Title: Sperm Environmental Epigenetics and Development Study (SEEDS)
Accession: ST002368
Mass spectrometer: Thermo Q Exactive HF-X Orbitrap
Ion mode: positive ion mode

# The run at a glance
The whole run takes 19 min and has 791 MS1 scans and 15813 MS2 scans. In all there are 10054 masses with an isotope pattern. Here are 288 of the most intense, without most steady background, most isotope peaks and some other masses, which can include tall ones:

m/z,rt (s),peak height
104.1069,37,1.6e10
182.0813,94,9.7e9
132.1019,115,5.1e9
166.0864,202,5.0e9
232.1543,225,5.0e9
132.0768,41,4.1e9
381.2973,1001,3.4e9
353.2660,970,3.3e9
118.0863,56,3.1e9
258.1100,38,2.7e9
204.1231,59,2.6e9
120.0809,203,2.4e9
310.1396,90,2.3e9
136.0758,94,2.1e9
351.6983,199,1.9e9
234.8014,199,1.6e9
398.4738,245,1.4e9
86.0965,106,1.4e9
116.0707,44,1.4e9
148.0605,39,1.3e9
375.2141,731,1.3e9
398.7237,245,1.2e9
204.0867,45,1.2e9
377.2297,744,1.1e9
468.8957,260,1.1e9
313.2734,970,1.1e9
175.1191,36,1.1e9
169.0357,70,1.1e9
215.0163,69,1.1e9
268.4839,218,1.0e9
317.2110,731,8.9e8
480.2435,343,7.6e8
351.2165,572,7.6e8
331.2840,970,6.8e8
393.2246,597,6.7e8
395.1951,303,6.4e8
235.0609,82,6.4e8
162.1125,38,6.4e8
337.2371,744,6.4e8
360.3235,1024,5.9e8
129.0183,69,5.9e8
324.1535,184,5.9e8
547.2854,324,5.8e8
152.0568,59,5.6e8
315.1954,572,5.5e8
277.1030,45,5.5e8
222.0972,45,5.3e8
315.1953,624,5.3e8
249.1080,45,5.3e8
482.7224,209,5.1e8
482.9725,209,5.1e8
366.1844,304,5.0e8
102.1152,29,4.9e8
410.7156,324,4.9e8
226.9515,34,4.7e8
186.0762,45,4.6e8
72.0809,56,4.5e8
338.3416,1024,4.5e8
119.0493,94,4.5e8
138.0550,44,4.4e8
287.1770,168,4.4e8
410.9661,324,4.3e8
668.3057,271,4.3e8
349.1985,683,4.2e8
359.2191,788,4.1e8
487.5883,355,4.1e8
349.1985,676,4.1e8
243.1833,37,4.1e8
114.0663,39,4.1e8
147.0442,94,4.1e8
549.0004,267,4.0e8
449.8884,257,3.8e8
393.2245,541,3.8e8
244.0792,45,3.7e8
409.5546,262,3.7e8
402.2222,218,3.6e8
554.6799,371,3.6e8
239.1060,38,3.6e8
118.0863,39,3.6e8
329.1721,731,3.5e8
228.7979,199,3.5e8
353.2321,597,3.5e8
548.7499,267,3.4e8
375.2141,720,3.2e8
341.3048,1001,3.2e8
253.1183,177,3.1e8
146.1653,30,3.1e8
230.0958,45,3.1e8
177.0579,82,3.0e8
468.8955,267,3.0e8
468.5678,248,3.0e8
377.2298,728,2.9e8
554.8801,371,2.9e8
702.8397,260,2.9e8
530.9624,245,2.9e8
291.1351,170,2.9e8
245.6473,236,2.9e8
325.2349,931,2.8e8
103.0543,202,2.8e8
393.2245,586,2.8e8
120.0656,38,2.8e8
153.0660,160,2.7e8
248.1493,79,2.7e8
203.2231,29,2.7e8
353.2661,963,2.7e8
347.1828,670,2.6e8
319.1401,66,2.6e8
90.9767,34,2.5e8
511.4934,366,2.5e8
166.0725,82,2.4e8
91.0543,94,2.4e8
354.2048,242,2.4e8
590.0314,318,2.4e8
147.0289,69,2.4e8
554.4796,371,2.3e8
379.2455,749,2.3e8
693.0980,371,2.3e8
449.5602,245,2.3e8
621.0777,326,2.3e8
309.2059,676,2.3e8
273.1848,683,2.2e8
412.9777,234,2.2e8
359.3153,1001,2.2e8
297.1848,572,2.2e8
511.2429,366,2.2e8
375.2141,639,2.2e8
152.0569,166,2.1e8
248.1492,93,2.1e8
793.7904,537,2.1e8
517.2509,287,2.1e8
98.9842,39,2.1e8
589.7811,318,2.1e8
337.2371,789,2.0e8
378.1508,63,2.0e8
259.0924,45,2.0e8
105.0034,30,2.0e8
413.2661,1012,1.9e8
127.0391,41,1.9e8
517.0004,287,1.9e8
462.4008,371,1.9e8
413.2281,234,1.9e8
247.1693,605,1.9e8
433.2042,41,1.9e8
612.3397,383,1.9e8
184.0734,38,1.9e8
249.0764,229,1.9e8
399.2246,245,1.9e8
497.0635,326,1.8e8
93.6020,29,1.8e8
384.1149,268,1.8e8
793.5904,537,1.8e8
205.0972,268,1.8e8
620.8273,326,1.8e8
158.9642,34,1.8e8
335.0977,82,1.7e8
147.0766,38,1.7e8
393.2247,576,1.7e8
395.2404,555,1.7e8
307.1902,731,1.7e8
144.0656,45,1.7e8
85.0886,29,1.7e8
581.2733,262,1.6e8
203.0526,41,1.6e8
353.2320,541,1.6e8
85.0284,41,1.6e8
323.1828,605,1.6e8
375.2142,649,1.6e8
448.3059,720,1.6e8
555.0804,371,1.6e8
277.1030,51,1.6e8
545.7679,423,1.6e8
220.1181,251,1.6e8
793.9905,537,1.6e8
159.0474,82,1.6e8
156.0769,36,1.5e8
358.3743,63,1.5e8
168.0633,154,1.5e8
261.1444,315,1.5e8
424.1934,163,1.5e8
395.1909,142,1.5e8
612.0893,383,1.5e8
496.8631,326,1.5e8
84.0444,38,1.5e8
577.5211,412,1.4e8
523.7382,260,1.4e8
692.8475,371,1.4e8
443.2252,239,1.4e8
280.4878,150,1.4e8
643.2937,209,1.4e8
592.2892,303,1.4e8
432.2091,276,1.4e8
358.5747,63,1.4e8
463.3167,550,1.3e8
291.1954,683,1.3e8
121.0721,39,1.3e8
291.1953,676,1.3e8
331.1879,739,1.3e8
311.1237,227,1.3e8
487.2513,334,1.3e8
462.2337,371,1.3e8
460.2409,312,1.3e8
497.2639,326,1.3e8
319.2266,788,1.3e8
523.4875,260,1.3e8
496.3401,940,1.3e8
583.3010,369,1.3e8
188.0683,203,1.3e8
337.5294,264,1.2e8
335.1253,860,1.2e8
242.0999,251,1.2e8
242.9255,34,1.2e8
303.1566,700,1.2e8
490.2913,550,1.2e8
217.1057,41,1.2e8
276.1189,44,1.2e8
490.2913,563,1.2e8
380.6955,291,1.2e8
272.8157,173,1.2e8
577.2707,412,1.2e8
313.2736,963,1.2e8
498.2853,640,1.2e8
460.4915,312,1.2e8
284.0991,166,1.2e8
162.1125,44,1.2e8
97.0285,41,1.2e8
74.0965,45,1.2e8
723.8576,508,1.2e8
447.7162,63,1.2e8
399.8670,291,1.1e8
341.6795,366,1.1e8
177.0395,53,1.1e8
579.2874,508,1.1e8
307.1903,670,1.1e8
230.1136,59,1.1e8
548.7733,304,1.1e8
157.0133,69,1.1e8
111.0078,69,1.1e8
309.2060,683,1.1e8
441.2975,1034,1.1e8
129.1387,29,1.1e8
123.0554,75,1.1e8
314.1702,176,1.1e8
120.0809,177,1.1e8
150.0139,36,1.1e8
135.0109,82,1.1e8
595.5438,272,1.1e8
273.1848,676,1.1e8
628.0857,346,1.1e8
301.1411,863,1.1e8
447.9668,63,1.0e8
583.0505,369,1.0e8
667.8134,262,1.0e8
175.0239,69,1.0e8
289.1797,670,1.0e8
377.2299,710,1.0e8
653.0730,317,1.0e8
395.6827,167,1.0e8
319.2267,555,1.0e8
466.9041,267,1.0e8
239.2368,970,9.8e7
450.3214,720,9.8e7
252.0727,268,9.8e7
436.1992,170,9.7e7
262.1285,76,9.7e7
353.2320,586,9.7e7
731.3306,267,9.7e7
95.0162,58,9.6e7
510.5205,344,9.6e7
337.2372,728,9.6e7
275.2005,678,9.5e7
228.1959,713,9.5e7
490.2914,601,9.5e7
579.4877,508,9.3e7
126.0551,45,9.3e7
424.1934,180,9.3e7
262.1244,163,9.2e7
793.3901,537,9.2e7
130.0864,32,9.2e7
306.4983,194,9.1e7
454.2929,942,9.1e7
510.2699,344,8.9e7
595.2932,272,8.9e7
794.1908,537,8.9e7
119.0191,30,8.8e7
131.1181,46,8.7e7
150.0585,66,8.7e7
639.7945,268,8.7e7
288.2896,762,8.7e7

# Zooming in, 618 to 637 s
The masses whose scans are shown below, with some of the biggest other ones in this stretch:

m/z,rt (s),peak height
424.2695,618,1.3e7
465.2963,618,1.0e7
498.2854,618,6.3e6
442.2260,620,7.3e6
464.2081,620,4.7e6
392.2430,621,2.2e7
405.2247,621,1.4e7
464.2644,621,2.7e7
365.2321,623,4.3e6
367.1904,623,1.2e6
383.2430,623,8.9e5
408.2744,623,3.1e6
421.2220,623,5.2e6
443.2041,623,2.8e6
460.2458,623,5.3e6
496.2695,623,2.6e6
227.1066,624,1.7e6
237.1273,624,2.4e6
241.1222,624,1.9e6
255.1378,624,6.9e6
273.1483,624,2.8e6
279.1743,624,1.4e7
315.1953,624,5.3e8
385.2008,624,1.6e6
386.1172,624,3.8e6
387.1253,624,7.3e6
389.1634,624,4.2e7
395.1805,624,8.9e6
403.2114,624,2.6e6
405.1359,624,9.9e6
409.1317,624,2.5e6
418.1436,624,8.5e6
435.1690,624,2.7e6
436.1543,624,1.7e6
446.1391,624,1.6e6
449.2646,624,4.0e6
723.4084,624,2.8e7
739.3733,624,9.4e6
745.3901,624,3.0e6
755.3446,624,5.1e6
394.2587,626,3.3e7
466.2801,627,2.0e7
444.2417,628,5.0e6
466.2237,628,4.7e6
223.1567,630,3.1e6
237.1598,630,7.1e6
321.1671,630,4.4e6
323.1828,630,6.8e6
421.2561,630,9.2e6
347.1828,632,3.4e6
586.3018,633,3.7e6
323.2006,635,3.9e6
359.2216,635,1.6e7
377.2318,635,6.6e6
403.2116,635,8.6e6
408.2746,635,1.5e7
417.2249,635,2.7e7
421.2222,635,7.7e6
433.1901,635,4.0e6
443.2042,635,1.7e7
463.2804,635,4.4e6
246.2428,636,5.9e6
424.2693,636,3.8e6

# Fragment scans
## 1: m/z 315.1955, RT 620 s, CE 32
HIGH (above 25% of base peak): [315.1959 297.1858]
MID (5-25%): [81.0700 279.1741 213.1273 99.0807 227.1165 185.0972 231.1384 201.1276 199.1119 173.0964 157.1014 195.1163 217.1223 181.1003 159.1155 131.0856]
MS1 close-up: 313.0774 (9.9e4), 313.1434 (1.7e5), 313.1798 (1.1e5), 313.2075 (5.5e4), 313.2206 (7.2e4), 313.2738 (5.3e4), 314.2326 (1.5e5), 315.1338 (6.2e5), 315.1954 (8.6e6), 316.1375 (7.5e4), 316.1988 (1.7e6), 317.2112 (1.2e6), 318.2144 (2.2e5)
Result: Assigned product ions: 297.1858 C20H25O2+, 279.1741 C20H23O+, 81.0700 C6H9+. Ion formula C20H27O3+; adduct and structure open. (p = 1.00)

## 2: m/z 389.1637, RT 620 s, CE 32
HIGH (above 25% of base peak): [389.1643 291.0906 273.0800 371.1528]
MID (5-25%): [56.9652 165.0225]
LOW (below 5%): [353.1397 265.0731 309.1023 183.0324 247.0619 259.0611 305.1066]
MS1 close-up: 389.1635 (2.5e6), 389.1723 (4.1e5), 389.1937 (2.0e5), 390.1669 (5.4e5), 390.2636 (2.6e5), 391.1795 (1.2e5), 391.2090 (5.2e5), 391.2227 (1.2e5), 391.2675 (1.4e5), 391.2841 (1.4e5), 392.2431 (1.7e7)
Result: Likely metal adduct ion. (p = 0.53)

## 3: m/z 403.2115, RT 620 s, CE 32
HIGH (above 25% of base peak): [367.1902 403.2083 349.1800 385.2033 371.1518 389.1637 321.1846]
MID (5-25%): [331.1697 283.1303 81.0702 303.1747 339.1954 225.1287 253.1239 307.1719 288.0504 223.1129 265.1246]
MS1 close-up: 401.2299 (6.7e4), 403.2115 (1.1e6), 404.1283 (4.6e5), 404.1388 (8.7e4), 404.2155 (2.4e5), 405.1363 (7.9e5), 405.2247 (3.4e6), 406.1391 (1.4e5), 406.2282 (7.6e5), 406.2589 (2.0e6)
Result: Precursor loses 2 H2O to 367.1902, 3 H2O to 349.1800, CH2O2 + H2O to 339.1954. Low-mass fragments fit 81.0702 C6H9+.

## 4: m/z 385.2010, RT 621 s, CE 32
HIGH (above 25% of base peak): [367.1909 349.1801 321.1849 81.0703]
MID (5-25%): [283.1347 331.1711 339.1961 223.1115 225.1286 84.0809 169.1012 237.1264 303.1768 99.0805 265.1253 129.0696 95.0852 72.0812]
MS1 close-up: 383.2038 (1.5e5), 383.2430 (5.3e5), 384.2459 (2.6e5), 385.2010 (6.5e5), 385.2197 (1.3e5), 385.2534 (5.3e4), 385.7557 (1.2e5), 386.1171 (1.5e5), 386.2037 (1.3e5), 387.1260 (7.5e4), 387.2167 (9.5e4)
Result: Precursor loses H2O to 367.1909, 2 H2O to 349.1801, CH2O2 to 339.1961, CH2O2 + H2O to 321.1849. Low-mass fragments fit 169.1012 C13H13+, 129.0696 C10H9+, 99.0805 C6H11O+, 84.0809 C5H10N+, 81.0703 C6H9+.

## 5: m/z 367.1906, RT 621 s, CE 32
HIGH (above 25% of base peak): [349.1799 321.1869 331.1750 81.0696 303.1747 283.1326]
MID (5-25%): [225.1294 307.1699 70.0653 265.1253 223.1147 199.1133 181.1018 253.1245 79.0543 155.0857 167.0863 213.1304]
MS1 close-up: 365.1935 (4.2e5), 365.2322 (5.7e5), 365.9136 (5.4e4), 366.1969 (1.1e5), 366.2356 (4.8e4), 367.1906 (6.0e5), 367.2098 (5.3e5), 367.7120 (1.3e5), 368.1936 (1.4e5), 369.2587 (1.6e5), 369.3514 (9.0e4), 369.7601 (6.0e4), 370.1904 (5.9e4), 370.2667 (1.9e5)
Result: Precursor loses H2O to 349.1799. Low-mass fragments fit 167.0863 C13H11+, 155.0857 C12H11+, 81.0696 C6H9+, 79.0543 C6H7+, 70.0653 C4H8N+. Often a marker: 70.0653 (proline immonium); isomers are possible. The spectrum may be mixed.

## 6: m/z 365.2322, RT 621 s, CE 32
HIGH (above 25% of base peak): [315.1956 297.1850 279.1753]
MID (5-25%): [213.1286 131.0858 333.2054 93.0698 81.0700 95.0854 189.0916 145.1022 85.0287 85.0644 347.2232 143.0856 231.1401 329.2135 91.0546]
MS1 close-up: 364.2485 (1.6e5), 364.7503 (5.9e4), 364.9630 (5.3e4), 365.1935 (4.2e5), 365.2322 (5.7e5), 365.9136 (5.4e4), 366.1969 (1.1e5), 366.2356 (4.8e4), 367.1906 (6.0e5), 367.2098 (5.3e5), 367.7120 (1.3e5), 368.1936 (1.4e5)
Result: Fragments: 315.1956 C20H27O3+, 297.1850 C20H25O2+, 279.1753 C20H23O+, 131.0858 C10H11+. Ion formula C21H33O5+; adduct and structure open. (p = 0.99)

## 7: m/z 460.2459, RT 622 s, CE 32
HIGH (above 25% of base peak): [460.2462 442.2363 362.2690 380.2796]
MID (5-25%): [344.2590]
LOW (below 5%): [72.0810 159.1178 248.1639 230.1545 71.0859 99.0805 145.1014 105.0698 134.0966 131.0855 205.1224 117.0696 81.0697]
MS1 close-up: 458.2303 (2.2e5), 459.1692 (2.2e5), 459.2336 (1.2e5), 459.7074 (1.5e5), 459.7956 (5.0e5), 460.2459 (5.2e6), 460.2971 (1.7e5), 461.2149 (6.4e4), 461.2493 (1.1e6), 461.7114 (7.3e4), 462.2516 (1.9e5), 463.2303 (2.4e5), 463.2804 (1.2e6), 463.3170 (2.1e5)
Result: Fragment formulas: 442.2363 C22H37NO6P+, 380.2796 C22H38NO4+, 362.2690 C22H36NO3+, 248.1639 C15H22NO2+, 159.1178 C12H15+, 72.0810 C4H10N+. Tentative composition C22H39NO7P+. (p = 0.65)

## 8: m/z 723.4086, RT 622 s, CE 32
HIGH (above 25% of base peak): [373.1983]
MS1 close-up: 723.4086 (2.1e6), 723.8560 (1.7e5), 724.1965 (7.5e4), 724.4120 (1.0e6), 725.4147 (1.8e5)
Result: Tentative composition C40H60NaO10+. (p = 0.71)

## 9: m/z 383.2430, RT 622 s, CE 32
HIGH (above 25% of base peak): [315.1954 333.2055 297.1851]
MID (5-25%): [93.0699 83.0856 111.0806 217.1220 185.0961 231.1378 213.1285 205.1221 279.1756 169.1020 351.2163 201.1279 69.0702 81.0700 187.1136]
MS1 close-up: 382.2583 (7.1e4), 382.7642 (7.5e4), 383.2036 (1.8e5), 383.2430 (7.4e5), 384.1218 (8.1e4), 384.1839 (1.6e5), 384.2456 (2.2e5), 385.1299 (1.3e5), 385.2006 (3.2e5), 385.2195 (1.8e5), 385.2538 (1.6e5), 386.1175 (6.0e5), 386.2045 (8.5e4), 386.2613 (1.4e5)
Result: Fragment formulas: 333.2055 C20H29O4+, 315.1954 C20H27O3+, 297.1851 C20H25O2+. Tentative composition C21H35O6+. (p = 0.81)

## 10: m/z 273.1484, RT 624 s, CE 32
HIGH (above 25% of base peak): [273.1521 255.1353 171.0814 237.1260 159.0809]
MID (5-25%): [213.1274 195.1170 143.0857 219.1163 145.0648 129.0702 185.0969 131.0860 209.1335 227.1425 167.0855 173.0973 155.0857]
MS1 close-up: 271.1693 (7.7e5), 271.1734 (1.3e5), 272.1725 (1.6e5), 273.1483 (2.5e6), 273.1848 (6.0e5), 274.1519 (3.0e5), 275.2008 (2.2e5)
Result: Precursor loses CH2O2 to 227.1425, 3 H2O to 219.1163, C2H4O2 to 213.1274, CH2O2 + H2O to 209.1335. Low-mass fragments fit 155.0857 C12H11+, 143.0857 C11H11+, 131.0860 C10H11+, 129.0702 C10H9+.

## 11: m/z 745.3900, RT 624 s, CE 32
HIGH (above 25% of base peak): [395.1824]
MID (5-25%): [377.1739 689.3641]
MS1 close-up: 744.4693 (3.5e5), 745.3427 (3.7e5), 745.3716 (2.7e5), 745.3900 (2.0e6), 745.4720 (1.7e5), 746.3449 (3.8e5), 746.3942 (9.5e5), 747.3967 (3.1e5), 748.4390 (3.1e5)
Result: No confident match or formula.

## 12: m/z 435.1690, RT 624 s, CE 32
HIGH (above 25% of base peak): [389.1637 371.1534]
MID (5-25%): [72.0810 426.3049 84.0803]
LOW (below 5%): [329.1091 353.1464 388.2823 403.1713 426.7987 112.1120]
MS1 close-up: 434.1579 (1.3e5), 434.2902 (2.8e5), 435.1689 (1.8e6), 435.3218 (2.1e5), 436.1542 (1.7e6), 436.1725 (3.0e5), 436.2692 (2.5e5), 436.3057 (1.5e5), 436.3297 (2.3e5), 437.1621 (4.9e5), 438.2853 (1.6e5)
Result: Precursor loses CH2O2 to 389.1637, CH2O2 + H2O to 371.1534. Low-mass fragments fit 84.0803 C5H10N+, 72.0810 C4H10N+.

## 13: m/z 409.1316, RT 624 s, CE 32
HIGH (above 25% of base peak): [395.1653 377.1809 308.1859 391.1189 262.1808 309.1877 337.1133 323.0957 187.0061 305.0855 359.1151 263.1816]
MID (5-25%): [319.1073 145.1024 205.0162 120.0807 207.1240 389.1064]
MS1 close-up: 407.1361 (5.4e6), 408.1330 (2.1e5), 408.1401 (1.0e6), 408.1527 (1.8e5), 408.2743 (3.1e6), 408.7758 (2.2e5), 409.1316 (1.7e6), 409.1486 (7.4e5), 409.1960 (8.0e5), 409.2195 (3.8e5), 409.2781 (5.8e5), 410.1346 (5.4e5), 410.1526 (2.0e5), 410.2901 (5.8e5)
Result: Probably not a sample metabolite as such: calcium adduct ion, CaC14H29N2O7S+. (p = 0.55) The spectrum may be mixed.

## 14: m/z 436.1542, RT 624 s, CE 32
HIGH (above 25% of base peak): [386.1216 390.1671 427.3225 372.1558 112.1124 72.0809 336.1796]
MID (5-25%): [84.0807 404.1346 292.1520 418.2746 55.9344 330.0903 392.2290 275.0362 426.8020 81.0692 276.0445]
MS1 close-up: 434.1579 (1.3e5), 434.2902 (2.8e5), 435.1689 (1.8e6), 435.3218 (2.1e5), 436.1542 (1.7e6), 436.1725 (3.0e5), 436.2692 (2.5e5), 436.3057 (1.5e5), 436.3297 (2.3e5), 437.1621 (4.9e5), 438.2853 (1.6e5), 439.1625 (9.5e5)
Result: Low-mass fragments fit 112.1124 C7H14N+, 84.0807 C5H10N+, 72.0809 C4H10N+. Often a marker: 84.0807 (lysine or pipecolate immonium); isomers are possible.

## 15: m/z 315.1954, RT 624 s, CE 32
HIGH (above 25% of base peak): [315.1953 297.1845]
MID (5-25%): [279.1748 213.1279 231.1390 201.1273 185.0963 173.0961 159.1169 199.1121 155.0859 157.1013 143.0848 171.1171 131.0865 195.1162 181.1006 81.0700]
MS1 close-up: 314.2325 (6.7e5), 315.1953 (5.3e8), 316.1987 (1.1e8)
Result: Fragments: 297.1845 C20H25O2+, 279.1748 C20H23O+, 213.1279 C15H17O+. Ion formula C20H27O3+; adduct and structure open. (p = 1.00)

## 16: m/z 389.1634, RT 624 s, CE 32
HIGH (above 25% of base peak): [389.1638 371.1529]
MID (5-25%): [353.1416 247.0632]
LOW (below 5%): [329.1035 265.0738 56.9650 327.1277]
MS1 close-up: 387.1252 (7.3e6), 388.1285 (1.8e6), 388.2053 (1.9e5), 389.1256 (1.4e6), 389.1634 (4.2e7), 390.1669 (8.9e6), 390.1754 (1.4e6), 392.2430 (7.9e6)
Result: Likely metal adduct ion. (p = 0.52)

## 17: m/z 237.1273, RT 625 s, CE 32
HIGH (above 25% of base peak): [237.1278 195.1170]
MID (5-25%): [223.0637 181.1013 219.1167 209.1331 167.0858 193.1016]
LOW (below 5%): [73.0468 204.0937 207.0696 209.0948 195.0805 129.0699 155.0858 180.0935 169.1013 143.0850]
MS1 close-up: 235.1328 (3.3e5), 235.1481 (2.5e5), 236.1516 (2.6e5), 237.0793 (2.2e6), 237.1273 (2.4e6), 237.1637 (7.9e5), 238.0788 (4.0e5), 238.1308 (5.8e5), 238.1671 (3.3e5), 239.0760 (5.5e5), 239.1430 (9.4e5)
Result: Assigned product ions: 219.1167 C17H15+, 195.1170 C15H15+, 181.1013 C14H13+. Ion formula C17H17O+; adduct and structure open. (p = 0.93)

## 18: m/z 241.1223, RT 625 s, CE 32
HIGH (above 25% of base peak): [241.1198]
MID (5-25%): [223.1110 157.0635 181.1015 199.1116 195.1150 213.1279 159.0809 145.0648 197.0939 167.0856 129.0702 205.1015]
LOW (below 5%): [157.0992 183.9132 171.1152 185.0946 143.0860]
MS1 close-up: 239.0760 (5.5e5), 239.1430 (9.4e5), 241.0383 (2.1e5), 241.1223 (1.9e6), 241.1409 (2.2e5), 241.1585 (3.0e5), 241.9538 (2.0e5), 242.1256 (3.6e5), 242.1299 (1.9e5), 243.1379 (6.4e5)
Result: Precursor loses H2O to 223.1110, CO to 213.1279, C2H2O to 199.1116, C2H4O2 to 181.1015. Low-mass fragments fit 143.0860 C11H11+, 129.0702 C10H9+.

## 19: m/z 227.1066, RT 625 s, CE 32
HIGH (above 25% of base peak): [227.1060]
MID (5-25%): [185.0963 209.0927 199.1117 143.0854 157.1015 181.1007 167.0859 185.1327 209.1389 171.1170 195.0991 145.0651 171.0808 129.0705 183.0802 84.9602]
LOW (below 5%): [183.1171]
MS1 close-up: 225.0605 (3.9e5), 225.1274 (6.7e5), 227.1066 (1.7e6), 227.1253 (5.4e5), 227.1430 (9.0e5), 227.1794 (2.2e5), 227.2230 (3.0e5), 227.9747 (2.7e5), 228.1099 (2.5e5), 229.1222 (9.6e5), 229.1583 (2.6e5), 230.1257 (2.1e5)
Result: Precursor loses CO to 199.1117, C2H2O to 185.0963, CH2O2 to 181.1007, C2H4O2 to 167.0859. Low-mass fragments fit 171.1170 C13H15+, 157.1015 C12H13+, 143.0854 C11H11+, 129.0705 C10H9+. The spectrum may be mixed.

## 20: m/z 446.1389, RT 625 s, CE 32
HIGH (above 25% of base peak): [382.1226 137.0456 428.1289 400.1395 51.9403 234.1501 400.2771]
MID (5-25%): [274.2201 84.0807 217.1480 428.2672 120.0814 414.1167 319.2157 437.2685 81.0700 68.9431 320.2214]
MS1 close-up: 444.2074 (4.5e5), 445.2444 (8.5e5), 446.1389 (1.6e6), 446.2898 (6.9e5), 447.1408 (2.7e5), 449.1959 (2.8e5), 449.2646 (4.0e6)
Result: Precursor loses H2O to 428.1289, CH2O2 + H2O to 382.1226. Low-mass fragments fit 137.0456 C5H5N4O+, 120.0814 C8H10N+, 84.0807 C5H10N+, 81.0700 C6H9+. Often a marker: 120.0814 (phenylalanine immonium), 84.0807 (lysine or pipecolate immonium); isomers are possible.

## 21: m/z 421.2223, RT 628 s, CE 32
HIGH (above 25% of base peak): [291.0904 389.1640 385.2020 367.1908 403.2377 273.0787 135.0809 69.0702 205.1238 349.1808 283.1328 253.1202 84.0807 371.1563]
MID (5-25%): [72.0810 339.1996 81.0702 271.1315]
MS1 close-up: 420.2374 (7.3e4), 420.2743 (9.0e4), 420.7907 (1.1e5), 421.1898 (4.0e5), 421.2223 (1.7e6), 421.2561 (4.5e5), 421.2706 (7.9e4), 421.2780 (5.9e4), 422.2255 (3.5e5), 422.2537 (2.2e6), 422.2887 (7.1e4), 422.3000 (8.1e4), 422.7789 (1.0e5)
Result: Precursor loses 2 H2O to 385.2020, 3 H2O to 367.1908. Low-mass fragments fit 135.0809 C9H11O+, 84.0807 C5H10N+, 81.0702 C6H9+, 72.0810 C4H10N+, 69.0702 C5H9+. Often a marker: 84.0807 (lysine or pipecolate immonium); isomers are possible.

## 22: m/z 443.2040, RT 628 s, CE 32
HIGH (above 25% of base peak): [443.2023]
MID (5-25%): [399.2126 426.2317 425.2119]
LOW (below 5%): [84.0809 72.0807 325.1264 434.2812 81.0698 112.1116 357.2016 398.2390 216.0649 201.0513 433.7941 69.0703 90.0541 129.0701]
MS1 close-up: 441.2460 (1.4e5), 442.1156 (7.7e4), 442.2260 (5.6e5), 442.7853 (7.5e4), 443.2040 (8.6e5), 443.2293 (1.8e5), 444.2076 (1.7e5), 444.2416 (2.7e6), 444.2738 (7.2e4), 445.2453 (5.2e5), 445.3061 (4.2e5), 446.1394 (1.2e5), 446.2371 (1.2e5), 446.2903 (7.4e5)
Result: Low-mass fragments fit 129.0701 C10H9+, 84.0809 C5H10N+, 81.0698 C6H9+, 72.0807 C4H10N+, 69.0703 C5H9+. Often a marker: 84.0809 (lysine or pipecolate immonium); isomers are possible.

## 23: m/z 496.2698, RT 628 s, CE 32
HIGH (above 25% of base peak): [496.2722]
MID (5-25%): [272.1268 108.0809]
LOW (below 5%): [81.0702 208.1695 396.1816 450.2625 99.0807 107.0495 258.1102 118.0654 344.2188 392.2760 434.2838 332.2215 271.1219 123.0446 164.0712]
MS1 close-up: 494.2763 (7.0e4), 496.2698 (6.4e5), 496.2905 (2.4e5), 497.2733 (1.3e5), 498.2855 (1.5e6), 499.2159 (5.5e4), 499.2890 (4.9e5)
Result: Likely formula C29H37NO6 ([M+H]+, ion C29H38NO6+). A better scan would help confirm this. (p = 0.71)

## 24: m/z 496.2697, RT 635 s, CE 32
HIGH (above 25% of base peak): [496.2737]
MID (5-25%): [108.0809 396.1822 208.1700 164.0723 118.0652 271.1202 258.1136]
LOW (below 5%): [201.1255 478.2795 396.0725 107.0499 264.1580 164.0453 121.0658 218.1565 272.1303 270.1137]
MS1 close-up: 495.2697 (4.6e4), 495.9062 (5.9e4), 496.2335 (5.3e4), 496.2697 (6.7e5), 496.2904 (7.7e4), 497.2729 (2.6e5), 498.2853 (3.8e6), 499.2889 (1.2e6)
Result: Low-mass fragments fit 118.0652 C8H8N+, 108.0809 C7H10N+.

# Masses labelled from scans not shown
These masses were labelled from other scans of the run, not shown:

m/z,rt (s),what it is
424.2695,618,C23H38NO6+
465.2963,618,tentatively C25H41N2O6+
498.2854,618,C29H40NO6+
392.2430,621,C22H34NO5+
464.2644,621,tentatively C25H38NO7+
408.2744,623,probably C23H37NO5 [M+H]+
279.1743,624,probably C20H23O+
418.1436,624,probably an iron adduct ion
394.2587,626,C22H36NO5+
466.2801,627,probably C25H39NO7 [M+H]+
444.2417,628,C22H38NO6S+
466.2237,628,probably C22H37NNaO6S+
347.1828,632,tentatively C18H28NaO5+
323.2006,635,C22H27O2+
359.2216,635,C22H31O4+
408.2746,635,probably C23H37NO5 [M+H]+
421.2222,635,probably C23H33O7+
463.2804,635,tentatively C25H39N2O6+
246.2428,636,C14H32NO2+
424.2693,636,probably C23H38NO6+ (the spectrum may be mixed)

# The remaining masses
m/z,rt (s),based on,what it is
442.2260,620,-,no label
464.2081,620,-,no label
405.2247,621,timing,probably [M+Na]+ of the molecule that gives 383.2430 (tentatively C21H34O6)
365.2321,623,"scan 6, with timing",probably [M+H-H2O]+ of the molecule that gives 383.2430 (tentatively C21H34O6)
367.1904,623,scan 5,no label
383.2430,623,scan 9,"tentatively C21H35O6+, which with 405.2247 and 365.2321 fits [M+H]+ of C21H34O6"
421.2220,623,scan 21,no label
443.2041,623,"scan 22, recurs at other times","no label (perhaps background, or a peak's tail)"
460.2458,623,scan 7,tentatively C22H39NO7P+
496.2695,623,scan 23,probably C29H37NO6 [M+H]+
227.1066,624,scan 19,no label
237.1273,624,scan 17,C17H17O+
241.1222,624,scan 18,no label
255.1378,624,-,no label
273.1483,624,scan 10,no label
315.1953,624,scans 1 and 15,C20H27O3+
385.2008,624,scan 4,no label
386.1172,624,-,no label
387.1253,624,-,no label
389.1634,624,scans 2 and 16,probably a metal adduct ion
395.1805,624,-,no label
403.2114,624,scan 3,no label
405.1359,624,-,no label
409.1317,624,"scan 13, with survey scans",probably an isotope peak of 407.1362
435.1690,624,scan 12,no label
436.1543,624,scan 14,no label
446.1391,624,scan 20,no label
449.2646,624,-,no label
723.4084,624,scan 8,tentatively C40H60NaO10+
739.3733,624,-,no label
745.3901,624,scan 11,no label
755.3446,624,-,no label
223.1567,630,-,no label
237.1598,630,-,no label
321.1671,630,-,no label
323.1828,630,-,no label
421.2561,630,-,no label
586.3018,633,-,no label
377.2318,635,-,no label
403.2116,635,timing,probably [M+H-H2O]+ of the molecule that gives 421.2222 (C23H32O7)
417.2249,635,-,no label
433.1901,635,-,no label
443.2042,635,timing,probably [M+Na]+ of the molecule that gives 421.2222 (C23H32O7)

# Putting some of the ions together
- At 623 s, 3 masses probably come from one molecule, C21H34O6: 383.2430 [M+H]+, 405.2247 [M+Na]+ and 365.2321 [M+H-H2O]+.
- At 635 s, 3 masses probably come from one molecule, C23H32O7: 421.2222 [M+H]+, 443.2042 [M+Na]+ and 403.2116 [M+H-H2O]+.